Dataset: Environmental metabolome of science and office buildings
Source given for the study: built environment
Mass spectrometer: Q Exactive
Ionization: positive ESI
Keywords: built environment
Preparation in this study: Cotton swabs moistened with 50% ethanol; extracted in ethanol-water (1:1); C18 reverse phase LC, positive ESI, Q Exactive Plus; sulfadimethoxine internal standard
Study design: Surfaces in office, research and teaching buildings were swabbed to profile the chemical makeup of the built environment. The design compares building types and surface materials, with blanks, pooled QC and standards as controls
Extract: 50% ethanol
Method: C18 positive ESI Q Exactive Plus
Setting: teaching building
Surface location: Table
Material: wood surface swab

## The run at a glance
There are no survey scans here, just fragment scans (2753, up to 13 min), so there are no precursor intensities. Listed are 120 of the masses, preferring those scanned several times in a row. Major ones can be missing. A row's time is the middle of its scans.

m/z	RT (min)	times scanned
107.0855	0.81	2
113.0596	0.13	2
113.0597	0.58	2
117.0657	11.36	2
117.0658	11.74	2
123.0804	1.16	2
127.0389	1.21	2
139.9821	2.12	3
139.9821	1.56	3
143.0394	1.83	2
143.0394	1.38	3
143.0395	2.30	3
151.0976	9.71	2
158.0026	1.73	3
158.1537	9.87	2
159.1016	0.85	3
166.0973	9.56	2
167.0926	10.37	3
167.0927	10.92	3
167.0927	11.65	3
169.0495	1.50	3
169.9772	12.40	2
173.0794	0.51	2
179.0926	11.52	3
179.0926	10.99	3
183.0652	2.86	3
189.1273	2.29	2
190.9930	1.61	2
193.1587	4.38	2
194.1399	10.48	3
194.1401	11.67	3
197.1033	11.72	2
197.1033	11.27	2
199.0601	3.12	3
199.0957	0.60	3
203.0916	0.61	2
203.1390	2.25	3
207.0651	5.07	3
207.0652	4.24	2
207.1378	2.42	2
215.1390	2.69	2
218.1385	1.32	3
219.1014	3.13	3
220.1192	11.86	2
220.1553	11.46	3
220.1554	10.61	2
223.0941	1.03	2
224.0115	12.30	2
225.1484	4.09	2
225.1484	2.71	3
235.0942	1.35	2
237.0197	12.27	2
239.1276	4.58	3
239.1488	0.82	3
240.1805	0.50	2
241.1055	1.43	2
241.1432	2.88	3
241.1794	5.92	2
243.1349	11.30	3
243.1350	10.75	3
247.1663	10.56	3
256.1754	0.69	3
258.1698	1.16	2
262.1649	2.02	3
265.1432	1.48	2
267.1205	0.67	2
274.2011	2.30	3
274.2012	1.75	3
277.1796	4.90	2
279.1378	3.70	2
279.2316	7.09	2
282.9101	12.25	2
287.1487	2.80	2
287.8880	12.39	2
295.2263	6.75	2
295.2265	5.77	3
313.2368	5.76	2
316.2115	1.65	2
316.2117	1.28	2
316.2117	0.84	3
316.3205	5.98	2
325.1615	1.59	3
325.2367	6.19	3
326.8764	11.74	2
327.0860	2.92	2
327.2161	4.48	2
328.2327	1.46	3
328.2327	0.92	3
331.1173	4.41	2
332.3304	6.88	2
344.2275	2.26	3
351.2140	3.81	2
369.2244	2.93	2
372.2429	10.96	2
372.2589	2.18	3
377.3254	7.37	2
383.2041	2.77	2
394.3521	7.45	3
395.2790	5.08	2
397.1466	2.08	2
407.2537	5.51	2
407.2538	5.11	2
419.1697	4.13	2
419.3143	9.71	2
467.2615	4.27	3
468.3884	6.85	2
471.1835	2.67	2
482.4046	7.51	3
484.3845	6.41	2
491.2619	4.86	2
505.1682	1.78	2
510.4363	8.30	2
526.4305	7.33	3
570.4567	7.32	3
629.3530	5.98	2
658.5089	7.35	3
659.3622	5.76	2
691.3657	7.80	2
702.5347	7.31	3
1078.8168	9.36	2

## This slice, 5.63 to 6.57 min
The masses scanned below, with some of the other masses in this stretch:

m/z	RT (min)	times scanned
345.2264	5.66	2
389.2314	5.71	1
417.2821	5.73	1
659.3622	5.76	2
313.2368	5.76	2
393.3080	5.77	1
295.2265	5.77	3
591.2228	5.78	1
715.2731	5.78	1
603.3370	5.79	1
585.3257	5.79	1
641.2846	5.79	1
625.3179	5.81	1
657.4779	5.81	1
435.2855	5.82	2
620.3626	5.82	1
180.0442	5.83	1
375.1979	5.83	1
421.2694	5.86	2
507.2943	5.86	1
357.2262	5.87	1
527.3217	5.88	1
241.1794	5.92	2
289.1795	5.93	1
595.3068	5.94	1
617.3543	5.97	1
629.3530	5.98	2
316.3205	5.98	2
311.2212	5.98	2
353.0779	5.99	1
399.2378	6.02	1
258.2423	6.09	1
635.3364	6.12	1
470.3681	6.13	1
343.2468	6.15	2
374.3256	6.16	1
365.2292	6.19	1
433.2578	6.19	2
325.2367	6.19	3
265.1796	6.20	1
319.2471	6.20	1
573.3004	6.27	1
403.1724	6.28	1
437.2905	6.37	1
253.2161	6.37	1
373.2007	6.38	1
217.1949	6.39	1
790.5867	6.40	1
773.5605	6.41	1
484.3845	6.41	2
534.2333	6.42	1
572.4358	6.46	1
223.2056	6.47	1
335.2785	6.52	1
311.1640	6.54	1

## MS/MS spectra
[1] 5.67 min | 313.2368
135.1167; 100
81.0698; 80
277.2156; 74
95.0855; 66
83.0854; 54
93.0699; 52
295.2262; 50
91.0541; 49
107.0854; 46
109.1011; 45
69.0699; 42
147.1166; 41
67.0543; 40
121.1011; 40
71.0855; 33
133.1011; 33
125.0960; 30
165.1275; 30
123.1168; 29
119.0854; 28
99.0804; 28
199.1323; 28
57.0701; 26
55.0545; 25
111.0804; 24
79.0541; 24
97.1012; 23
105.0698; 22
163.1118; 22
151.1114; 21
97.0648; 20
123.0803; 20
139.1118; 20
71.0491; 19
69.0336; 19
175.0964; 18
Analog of FA 18:2;O; mass difference +15.9949, +O. (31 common, 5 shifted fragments) Ion C18H33O4+, neutral C18H32O4. Probably an extra oxygen (hydroxylated or oxidized form); the site is not known. The scaffold is a hypothesis.
Peak assignments:
- 55.0545 C4H7+
- 57.0701 C4H9+
- 67.0543 C5H7+
- 69.0336 C4H5O+
- 69.0699 C5H9+
- 71.0491 C4H7O+
- 71.0855 C5H11+
- 79.0541 C6H7+
- 81.0698 C6H9+
- 83.0854 C6H11+
- 91.0541 C7H7+
- 93.0699 C7H9+
- 95.0855 C7H11+
- 97.0648 C6H9O+
- 97.1012 C7H13+
- 99.0804 C6H11O+
- 105.0698 C8H9+
- 107.0854 C8H11+
- 109.1011 C8H13+
- 111.0804 C7H11O+
- 119.0854 C9H11+
- 121.1011 C9H13+ (loss of C9H20O4)
- 123.0803 C8H11O+ (loss of C10H22O3)
- 123.1168 C9H15+ (loss of C9H18O4)
- 125.0960 C8H13O+ (loss of C10H20O3)
- 133.1011 C10H13+
- 135.1167 C10H15+ (loss of C8H18O4)
- 139.1118 C9H15O+ (loss of C9H18O3)
- 147.1166 C11H15+
- 151.1114 C10H15O+ (loss of C8H18O3)
- 163.1118 C11H15O+
- 165.1275 C11H17O+ (loss of C7H16O3)
- 277.2156 C18H29O2+ (loss of 2 H2O)
- 295.2262 C18H31O3+ (loss of H2O)

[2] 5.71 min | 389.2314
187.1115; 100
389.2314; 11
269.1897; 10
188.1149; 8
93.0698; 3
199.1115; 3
Ion C23H33O5+, likely [M+H]+ of C23H32O5; structure open. Likely class: Prenol lipids.
Peak assignments:
- 187.1115 C13H15O+
- 269.1897 C19H25O+ (loss of C4H8O4)
- 389.2314 precursor
Chance of each structure for C23H32O5 [M+H]+:
- CC(C)c1ccc2c(c1)C(=O)CC1C(C)(C(=O)OCC(O)CO)CCCC21C (in silico) (0.06)
- CC(C)c1ccc2c(c1)C(=O)CC1C(C)(C(=O)OC(CO)CO)CCCC21C (in silico) (0.04)
- not listed (0.90)

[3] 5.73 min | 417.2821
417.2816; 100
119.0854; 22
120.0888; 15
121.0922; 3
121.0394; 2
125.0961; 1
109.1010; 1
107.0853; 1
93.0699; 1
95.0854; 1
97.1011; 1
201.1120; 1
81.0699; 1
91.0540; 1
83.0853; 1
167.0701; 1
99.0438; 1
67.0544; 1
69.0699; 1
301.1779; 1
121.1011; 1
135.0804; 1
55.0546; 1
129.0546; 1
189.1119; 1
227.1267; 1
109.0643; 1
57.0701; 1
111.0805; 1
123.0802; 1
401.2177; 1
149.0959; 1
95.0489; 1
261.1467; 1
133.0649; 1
Ion C20H42NaO7+, likely [M+Na]+ of C20H42O7; structure open. Likely class: Organooxygen compounds. Another ion of the same compound would help confirm this.
Peak assignments:
- 81.0699 C6H9+
- 93.0699 C7H9+
- 95.0854 C7H11+
- 97.1011 C7H13+
- 107.0853 C8H11+
- 109.1010 C8H13+
- 119.0854 C9H11+
- 125.0961 C8H13O+
- 201.1120 C10H17O4+
- 417.2816 precursor

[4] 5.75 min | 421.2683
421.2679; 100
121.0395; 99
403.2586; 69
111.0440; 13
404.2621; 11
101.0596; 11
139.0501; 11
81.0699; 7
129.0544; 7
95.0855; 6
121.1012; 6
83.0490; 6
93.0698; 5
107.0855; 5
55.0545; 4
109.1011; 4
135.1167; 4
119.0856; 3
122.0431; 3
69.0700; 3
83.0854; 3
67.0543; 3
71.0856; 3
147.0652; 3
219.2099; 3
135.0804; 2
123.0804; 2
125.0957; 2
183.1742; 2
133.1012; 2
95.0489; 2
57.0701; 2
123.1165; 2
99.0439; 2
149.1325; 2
Level 4: C23H37N2O5+.
Peak assignments:
- 55.0545 C4H7+
- 81.0699 C6H9+
- 83.0490 C5H7O+
- 93.0698 C7H9+
- 95.0855 C7H11+
- 101.0596 C5H9O2+
- 107.0855 C8H11+
- 109.1011 C8H13+
- 111.0440 C6H7O2+
- 121.0395 C6H5N2O+
- 121.1012 C9H13+
- 129.0544 C6H9O3+
- 135.1167 C10H15+
- 139.0501 C6H7N2O2+
- 403.2586 C23H35N2O4+ (loss of H2O)
- 421.2679 precursor

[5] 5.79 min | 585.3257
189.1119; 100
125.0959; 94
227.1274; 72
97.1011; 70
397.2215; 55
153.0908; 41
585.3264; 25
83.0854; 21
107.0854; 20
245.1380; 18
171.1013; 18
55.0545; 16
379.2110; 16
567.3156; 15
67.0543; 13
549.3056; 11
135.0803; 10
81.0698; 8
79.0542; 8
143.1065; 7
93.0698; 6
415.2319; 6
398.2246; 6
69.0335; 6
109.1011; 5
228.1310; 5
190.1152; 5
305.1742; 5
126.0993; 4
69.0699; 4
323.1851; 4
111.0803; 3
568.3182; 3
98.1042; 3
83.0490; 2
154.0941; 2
Best ion formula, uncertain: C30H49O11+.
Peak assignments:
- 55.0545 C4H7+
- 67.0543 C5H7+
- 69.0335 C4H5O+
- 79.0542 C6H7+
- 81.0698 C6H9+
- 83.0854 C6H11+
- 93.0698 C7H9+
- 97.1011 C7H13+
- 107.0854 C8H11+
- 109.1011 C8H13+
- 125.0959 C8H13O+
- 135.0803 C9H11O+
- 143.1065 C8H15O2+
- 153.0908 C9H13O2+
- 171.1013 C9H15O3+
- 189.1119 C9H17O4+
- 227.1274 C12H19O4+
- 245.1380 C12H21O5+
- 305.1742 C18H25O4+
- 379.2110 C21H31O6+
- 397.2215 C21H33O7+ (loss of C9H16O4)
- 415.2319 C21H35O8+ (loss of C9H14O3)
- 549.3056 C30H45O9+ (loss of 2 H2O)
- 567.3156 C30H47O10+ (loss of H2O)
- 585.3264 precursor

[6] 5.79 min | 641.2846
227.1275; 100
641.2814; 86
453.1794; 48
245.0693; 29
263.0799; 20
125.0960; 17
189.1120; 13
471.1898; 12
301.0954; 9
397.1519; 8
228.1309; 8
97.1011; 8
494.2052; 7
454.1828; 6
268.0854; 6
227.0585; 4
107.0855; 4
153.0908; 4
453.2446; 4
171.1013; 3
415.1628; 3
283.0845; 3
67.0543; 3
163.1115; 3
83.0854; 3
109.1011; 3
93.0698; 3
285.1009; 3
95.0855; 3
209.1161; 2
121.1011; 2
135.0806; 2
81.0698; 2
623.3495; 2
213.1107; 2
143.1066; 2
Low-mass fragments fit 125.0960 C8H13O+, 97.1011 C7H13+. No formula scored well. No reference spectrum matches.

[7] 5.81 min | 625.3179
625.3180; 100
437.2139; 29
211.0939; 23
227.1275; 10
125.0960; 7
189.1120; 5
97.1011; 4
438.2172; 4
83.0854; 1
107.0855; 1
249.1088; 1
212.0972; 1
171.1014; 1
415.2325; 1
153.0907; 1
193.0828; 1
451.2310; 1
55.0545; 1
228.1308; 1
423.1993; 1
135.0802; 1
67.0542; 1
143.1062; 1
Best ion formula, uncertain: C30H50NaO12+.
Peak assignments:
- 83.0854 C6H11+
- 97.1011 C7H13+
- 107.0855 C8H11+
- 125.0960 C8H13O+
- 189.1120 C9H17O4+
- 211.0939 C9H16NaO4+
- 227.1275 C12H19O4+
- 249.1088 C12H18NaO4+
- 437.2139 C21H34NaO8+ (loss of C9H16O4)
- 625.3180 precursor

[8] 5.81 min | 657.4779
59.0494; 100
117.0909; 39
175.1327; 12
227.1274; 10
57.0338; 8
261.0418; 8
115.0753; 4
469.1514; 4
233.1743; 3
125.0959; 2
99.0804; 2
Likely PPG (11), CC(O)COC(C)COC(C)COC(C)COC(C)COC(C)COC(C)COC(C)COC(C)COC(C)COC(C)CO (C33H68O12, [M+H]+). Likely class: Organooxygen compounds.
Peak assignments:
- 57.0338 C3H5O+
- 59.0494 C3H7O+
- 115.0753 C6H11O2+
- 117.0909 C6H13O2+
- 175.1327 C9H19O3+
- 227.1274 C12H19O4+
Chance of each structure for C33H68O12 [M+H]+:
- PPG (11), CC(O)COC(C)COC(C)COC(C)COC(C)COC(C)COC(C)COC(C)COC(C)COC(C)COC(C)CO (0.73)
- not listed (0.27)

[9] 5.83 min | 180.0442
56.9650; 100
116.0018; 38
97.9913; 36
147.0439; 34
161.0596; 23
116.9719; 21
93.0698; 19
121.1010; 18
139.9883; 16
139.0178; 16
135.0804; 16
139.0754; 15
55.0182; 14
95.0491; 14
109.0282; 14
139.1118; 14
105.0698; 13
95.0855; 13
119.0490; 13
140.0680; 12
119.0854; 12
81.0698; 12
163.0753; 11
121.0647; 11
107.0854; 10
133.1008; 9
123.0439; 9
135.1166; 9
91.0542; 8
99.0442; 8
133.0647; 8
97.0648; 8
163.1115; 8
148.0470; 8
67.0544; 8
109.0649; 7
Low-mass fragments fit 105.0698 C8H9+, 99.0442 C5H7O2+, 67.0544 C5H7+, 55.0182 C3H3O+. No formula scored well. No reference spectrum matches.

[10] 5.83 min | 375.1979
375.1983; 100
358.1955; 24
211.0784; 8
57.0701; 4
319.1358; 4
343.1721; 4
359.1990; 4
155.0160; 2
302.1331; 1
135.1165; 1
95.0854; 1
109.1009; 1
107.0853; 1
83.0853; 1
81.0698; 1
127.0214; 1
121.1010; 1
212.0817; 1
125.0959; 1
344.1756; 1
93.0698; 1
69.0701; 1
Ion C22H31O3S+, likely [M+H]+ of C22H30O3S; structure open. Likely class: Benzene and substituted derivatives.
Peak assignments:
- 57.0701 C4H9+
- 135.1165 C10H15+
- 155.0160 C7H7O2S+
- 211.0784 C11H15O2S+ (loss of C11H16O)
- 319.1358 C18H23O3S+ (loss of C4H8)
- 343.1721 C21H27O2S+ (loss of CH4O)
- 358.1955 C22H30O2S+•
- 375.1983 precursor
Chance of each structure for C22H30O3S [M+H]+:
- Cc1cc(O)c(C(C)(C)C)cc1S(=O)c1cc(C(C)(C)C)c(O)cc1C (0.36)
- Cc1cc(S(=O)c2cc(C)c(O)c(C(C)(C)C)c2)cc(C(C)(C)C)c1O (0.18)
- not listed (0.46)

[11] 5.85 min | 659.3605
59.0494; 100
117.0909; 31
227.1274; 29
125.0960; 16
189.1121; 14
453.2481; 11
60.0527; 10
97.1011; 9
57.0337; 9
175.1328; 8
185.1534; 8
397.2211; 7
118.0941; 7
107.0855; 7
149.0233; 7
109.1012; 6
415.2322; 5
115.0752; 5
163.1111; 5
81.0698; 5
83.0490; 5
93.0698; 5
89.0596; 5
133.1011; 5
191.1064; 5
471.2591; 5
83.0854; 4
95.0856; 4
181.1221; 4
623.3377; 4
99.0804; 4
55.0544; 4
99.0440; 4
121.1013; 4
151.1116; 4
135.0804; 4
Best ion formula, uncertain: C31H56NaO13+. The call may need more than this one scan.
Peak assignments:
- 55.0544 C4H7+
- 57.0337 C3H5O+
- 59.0494 C3H7O+
- 81.0698 C6H9+
- 83.0490 C5H7O+
- 83.0854 C6H11+
- 89.0596 C4H9O2+
- 93.0698 C7H9+
- 95.0856 C7H11+
- 97.1011 C7H13+
- 99.0804 C6H11O+
- 107.0855 C8H11+
- 109.1012 C8H13+
- 115.0752 C6H11O2+
- 117.0909 C6H13O2+
- 125.0960 C8H13O+
- 133.1011 C10H13+
- 149.0233 C8H5O3+
- 163.1111 C11H15O+
- 175.1328 C9H19O3+
- 181.1221 C11H17O2+
- 185.1534 C11H21O2+
- 189.1121 C9H17O4+
- 191.1064 C12H15O2+
- 227.1274 C12H19O4+
- 397.2211 C21H33O7+
- 415.2322 C21H35O8+
- 471.2591 C24H39O9+

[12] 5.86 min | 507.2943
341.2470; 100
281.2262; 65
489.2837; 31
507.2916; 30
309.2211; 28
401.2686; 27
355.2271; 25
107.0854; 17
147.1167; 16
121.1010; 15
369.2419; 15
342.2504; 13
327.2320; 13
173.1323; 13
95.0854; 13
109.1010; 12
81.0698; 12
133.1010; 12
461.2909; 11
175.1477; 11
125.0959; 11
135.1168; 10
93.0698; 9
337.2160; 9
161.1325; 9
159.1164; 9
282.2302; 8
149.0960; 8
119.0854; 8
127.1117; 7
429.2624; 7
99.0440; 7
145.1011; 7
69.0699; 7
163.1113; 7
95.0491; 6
The ion is best explained as C28H43O8+.
Peak assignments:
- 69.0699 C5H9+
- 81.0698 C6H9+
- 93.0698 C7H9+
- 95.0491 C6H7O+
- 95.0854 C7H11+
- 99.0440 C5H7O2+
- 107.0854 C8H11+
- 109.1010 C8H13+
- 119.0854 C9H11+
- 121.1010 C9H13+
- 125.0959 C8H13O+
- 127.1117 C8H15O+
- 133.1010 C10H13+
- 135.1168 C10H15+
- 145.1011 C11H13+
- 147.1167 C11H15+
- 149.0960 C10H13O+
- 159.1164 C12H15+
- 161.1325 C12H17+
- 163.1113 C11H15O+
- 173.1323 C13H17+
- 175.1477 C13H19+
- 281.2262 C21H29+
- 309.2211 C22H29O+ (loss of C6H14O7)
- 327.2320 C22H31O2+ (loss of C6H12O6)
- 341.2470 C23H33O2+ (loss of C5H10O6)
- 355.2271 C23H31O3+ (loss of C5H12O5)
- 369.2419 C24H33O3+ (loss of C4H10O5)
- 401.2686 C25H37O4+ (loss of C3H6O4)
- 429.2624 C26H37O5+ (loss of C2H6O3)
- 461.2909 C27H41O6+ (loss of CH2O2)
- 489.2837 C28H41O7+ (loss of H2O)
- 507.2916 precursor

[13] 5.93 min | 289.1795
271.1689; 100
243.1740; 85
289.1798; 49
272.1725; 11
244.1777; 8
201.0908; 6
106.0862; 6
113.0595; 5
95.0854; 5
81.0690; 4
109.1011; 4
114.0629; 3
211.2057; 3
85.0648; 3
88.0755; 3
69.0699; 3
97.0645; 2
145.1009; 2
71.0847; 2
Ion C18H25O3+, likely [M+H]+ of C18H24O3; structure open.
Peak assignments:
- 81.0690 C6H9+
- 95.0854 C7H11+ (loss of C11H14O3)
- 113.0595 C6H9O2+ (loss of C12H16O)
- 201.0908 C13H13O2+ (loss of C5H12O)
- 243.1740 C17H23O+ (loss of CH2O2)
- 271.1689 C18H23O2+ (loss of H2O)
- 289.1798 precursor

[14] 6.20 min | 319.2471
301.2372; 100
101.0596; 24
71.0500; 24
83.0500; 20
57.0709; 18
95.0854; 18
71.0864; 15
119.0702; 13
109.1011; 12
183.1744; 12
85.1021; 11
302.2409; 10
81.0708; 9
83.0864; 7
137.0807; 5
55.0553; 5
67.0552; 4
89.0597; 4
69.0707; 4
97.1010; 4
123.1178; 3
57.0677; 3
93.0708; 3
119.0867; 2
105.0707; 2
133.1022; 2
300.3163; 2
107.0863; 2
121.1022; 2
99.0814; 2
Ion C17H35O5+, likely [M+H]+ of C17H34O5; structure open. Likely class: Fatty Acyls.
Peak assignments:
- 71.0500 C4H7O+
- 71.0864 C5H11+
- 83.0500 C5H7O+
- 83.0864 C6H11+
- 85.1021 C6H13+
- 95.0854 C7H11+
- 101.0596 C5H9O2+
- 109.1011 C8H13+
- 119.0702 C5H11O3+
- 137.0807 C5H13O4+ (loss of C12H22O)
- 183.1744 C12H23O+ (loss of C5H12O4)
- 301.2372 C17H33O4+ (loss of H2O)
Chance of each structure for C17H34O5 [M+H]+:
- [3-hydroxy-2,2-bis(hydroxymethyl)propyl] dodecanoate, CCCCCCCCCCCC(=O)OCC(CO)(CO)CO (0.33)
- not listed (0.67)

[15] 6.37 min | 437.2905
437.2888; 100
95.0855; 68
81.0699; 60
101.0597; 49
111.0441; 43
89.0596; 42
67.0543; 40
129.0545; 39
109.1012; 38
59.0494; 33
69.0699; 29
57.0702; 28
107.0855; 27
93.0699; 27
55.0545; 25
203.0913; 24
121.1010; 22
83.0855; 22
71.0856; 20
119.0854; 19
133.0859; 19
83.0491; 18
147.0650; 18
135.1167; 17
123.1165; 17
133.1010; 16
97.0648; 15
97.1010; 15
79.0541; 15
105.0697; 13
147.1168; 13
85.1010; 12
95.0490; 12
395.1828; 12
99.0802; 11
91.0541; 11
Best ion formula, uncertain: C25H41O6+. Another ion of the same compound would help confirm this.
Peak assignments:
- 55.0545 C4H7+
- 57.0702 C4H9+
- 59.0494 C3H7O+
- 67.0543 C5H7+
- 69.0699 C5H9+
- 71.0856 C5H11+
- 79.0541 C6H7+
- 81.0699 C6H9+
- 83.0491 C5H7O+
- 83.0855 C6H11+
- 85.1010 C6H13+
- 91.0541 C7H7+
- 93.0699 C7H9+
- 95.0490 C6H7O+
- 95.0855 C7H11+
- 97.0648 C6H9O+
- 97.1010 C7H13+
- 99.0802 C6H11O+
- 101.0597 C5H9O2+
- 105.0697 C8H9+
- 107.0855 C8H11+
- 109.1012 C8H13+
- 111.0441 C6H7O2+
- 119.0854 C9H11+
- 121.1010 C9H13+
- 123.1165 C9H15+
- 129.0545 C6H9O3+
- 133.1010 C10H13+
- 135.1167 C10H15+
- 147.0650 C6H11O4+
- 147.1168 C11H15+
- 203.0913 C9H15O5+
- 437.2888 precursor

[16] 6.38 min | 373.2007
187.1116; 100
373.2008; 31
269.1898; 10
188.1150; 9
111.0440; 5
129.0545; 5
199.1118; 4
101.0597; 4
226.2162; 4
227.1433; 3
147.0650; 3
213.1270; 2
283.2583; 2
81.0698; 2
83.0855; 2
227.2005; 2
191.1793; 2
The ion is C22H29O5+. Likely class: Prenol lipids.
Peak assignments:
- 101.0597 C5H9O2+
- 111.0440 C6H7O2+
- 129.0545 C6H9O3+
- 187.1116 C13H15O+ (loss of C9H14O4)
- 199.1118 C14H15O+ (loss of C8H14O4)
- 269.1898 C19H25O+ (loss of C3H4O4)
- 373.2008 precursor

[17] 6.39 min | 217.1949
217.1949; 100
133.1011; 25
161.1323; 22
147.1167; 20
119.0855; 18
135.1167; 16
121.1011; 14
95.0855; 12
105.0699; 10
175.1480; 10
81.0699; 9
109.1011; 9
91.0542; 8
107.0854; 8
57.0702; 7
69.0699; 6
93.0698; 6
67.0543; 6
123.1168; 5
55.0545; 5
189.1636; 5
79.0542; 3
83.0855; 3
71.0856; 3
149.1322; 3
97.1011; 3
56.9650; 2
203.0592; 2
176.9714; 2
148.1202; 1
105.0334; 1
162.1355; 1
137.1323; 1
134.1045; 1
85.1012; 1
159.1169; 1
The ion is C16H25+.
Peak assignments:
- 55.0545 C4H7+ (loss of C12H18)
- 57.0702 C4H9+ (loss of C12H16)
- 67.0543 C5H7+ (loss of C11H18)
- 69.0699 C5H9+ (loss of C11H16)
- 71.0856 C5H11+ (loss of C11H14)
- 79.0542 C6H7+ (loss of C10H18)
- 81.0699 C6H9+ (loss of C10H16)
- 83.0855 C6H11+ (loss of C10H14)
- 85.1012 C6H13+ (loss of C10H12)
- 91.0542 C7H7+ (loss of C9H18)
- 93.0698 C7H9+ (loss of C9H16)
- 95.0855 C7H11+ (loss of C9H14)
- 97.1011 C7H13+ (loss of C9H12)
- 105.0699 C8H9+ (loss of C8H16)
- 107.0854 C8H11+ (loss of C8H14)
- 109.1011 C8H13+ (loss of C8H12)
- 119.0855 C9H11+ (loss of C7H14)
- 121.1011 C9H13+ (loss of C7H12)
- 123.1168 C9H15+ (loss of C7H10)
- 133.1011 C10H13+ (loss of C6H12)
- 135.1167 C10H15+ (loss of C6H10)
- 137.1323 C10H17+ (loss of C6H8)
- 147.1167 C11H15+ (loss of C5H10)
- 149.1322 C11H17+ (loss of C5H8)
- 159.1169 C12H15+ (loss of C4H10)
- 161.1323 C12H17+ (loss of C4H8)
- 175.1480 C13H19+ (loss of C3H6)
- 189.1636 C14H21+ (loss of C2H4)
- 217.1949 precursor

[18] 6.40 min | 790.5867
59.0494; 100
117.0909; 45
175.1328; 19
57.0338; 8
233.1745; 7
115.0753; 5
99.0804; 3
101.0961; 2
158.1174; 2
Likely CC(O)COC(C)COC(C)COC(C)COC(C)COC(C)COC(C)COC(C)COC(C)COC(C)COC(C)COC(C)COC(C)CO (C39H80O14, [M+NH4]+). Likely class: Organooxygen compounds.
Peak assignments:
- 57.0338 C3H5O+
- 59.0494 C3H7O+
- 115.0753 C6H11O2+
- 117.0909 C6H13O2+
- 175.1328 C9H19O3+
- 233.1745 C12H25O4+
Chance of each structure for C39H80O14 [M+NH4]+:
- CC(O)COC(C)COC(C)COC(C)COC(C)COC(C)COC(C)COC(C)COC(C)COC(C)COC(C)COC(C)COC(C)CO (0.77)
- not listed (0.23)

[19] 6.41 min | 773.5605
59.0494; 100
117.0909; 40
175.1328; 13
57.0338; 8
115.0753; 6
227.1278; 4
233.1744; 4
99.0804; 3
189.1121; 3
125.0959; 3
Elutes with scan 18, and the two masses fit one molecule, C39H80O14, as [M+NH4]+ there and [M+H]+ here. So this ion is probably C39H81O14+.
Peak assignments:
- 57.0338 C3H5O+
- 59.0494 C3H7O+
- 115.0753 C6H11O2+
- 117.0909 C6H13O2+
- 175.1328 C9H19O3+
- 227.1278 C12H19O4+

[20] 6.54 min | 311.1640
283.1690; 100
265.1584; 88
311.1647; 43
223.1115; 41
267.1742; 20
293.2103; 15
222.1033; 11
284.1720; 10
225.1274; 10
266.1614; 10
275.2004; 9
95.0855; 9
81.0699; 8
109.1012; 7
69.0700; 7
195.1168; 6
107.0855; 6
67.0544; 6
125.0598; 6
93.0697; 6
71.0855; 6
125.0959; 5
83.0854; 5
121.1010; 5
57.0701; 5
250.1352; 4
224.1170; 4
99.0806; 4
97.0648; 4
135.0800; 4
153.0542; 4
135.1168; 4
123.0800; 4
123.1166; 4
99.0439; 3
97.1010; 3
The ion is C20H23O3+.
Peak assignments:
- 57.0701 C4H9+
- 67.0544 C5H7+
- 69.0700 C5H9+
- 71.0855 C5H11+
- 81.0699 C6H9+
- 83.0854 C6H11+
- 93.0697 C7H9+
- 95.0855 C7H11+
- 97.0648 C6H9O+
- 99.0806 C6H11O+
- 107.0855 C8H11+
- 109.1012 C8H13+
- 121.1010 C9H13+ (loss of C11H10O3)
- 125.0598 C7H9O2+ (loss of C13H14O)
- 125.0959 C8H13O+ (loss of C12H10O2)
- 135.0800 C9H11O+ (loss of C11H12O2)
- 195.1168 C15H15+ (loss of C5H8O3)
- 222.1033 C16H14O+•
- 223.1115 C16H15O+ (loss of C4H8O2)
- 225.1274 C16H17O+ (loss of C4H6O2)
- 265.1584 C19H21O+ (loss of CH2O2)
- 267.1742 C19H23O+ (loss of CO2)
- 283.1690 C19H23O2+ (loss of CO)
- 311.1647 precursor

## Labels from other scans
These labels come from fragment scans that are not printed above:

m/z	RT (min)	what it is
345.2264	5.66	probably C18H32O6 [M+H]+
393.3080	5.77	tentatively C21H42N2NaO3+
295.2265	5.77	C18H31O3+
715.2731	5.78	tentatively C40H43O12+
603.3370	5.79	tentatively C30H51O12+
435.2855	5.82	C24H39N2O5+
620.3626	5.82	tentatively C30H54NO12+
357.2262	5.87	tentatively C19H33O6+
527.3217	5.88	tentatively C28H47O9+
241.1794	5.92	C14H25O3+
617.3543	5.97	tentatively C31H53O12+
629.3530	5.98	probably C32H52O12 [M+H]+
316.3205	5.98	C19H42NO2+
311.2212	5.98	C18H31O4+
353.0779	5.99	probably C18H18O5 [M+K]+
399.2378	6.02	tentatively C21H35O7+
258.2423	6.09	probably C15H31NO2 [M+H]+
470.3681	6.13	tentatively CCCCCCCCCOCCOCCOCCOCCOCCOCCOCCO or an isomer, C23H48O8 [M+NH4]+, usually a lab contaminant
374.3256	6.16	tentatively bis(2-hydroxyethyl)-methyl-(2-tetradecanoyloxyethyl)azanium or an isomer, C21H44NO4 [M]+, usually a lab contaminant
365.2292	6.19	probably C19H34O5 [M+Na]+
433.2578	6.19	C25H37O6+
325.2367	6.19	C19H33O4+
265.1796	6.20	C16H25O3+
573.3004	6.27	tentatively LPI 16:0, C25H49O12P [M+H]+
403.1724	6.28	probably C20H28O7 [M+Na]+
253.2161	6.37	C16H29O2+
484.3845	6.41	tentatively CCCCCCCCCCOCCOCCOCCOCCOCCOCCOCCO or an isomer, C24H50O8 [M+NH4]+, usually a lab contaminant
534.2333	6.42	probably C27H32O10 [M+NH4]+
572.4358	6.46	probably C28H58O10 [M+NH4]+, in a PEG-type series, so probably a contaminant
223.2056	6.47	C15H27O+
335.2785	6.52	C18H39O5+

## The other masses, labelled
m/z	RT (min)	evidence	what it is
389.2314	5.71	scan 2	probably C23H32O5 [M+H]+
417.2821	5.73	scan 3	probably C20H42O7 [M+Na]+
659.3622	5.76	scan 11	tentatively C31H56NaO13+
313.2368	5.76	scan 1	C18H33O4+
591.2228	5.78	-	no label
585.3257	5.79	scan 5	tentatively C30H49O11+
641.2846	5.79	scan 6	no label
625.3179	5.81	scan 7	tentatively C30H50NaO12+
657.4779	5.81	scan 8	likely PPG (11), C33H68O12 [M+H]+, usually a lab contaminant
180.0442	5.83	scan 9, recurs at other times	no label (perhaps background, or a peak's tail)
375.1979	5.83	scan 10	probably C22H30O3S [M+H]+
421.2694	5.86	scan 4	C23H37N2O5+
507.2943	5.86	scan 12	C28H43O8+
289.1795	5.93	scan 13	probably C18H24O3 [M+H]+
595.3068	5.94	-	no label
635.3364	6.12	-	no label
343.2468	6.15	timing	probably [M+H]+ of the molecule that gives 365.2292 (C19H34O5)
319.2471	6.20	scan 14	probably C17H34O5 [M+H]+
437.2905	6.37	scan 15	tentatively C25H41O6+
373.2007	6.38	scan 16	C22H29O5+
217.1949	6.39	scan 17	C16H25+
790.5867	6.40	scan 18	likely CC(O)COC(C)COC(C)COC(C)COC(C)COC(C)COC(C)COC(C)COC(C)COC(C)COC(C)COC(C)COC(C)CO, C39H80O14 [M+NH4]+, usually a lab contaminant
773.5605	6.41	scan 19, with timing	probably [M+H]+ of the molecule that gives 790.5867 (C39H80O14), usually a lab contaminant
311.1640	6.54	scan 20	C20H23O3+

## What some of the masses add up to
- At 6.19 min, 2 masses probably come from one molecule, C19H34O5: 365.2292 [M+Na]+ and 343.2468 [M+H]+.
- At 6.40 min, 2 masses probably come from one molecule, likely CC(O)COC(C)COC(C)COC(C)COC(C)COC(C)COC(C)COC(C)COC(C)COC(C)COC(C)COC(C)COC(C)CO (C39H80O14), usually a lab contaminant: 790.5867 [M+NH4]+ and 773.5605 [M+H]+.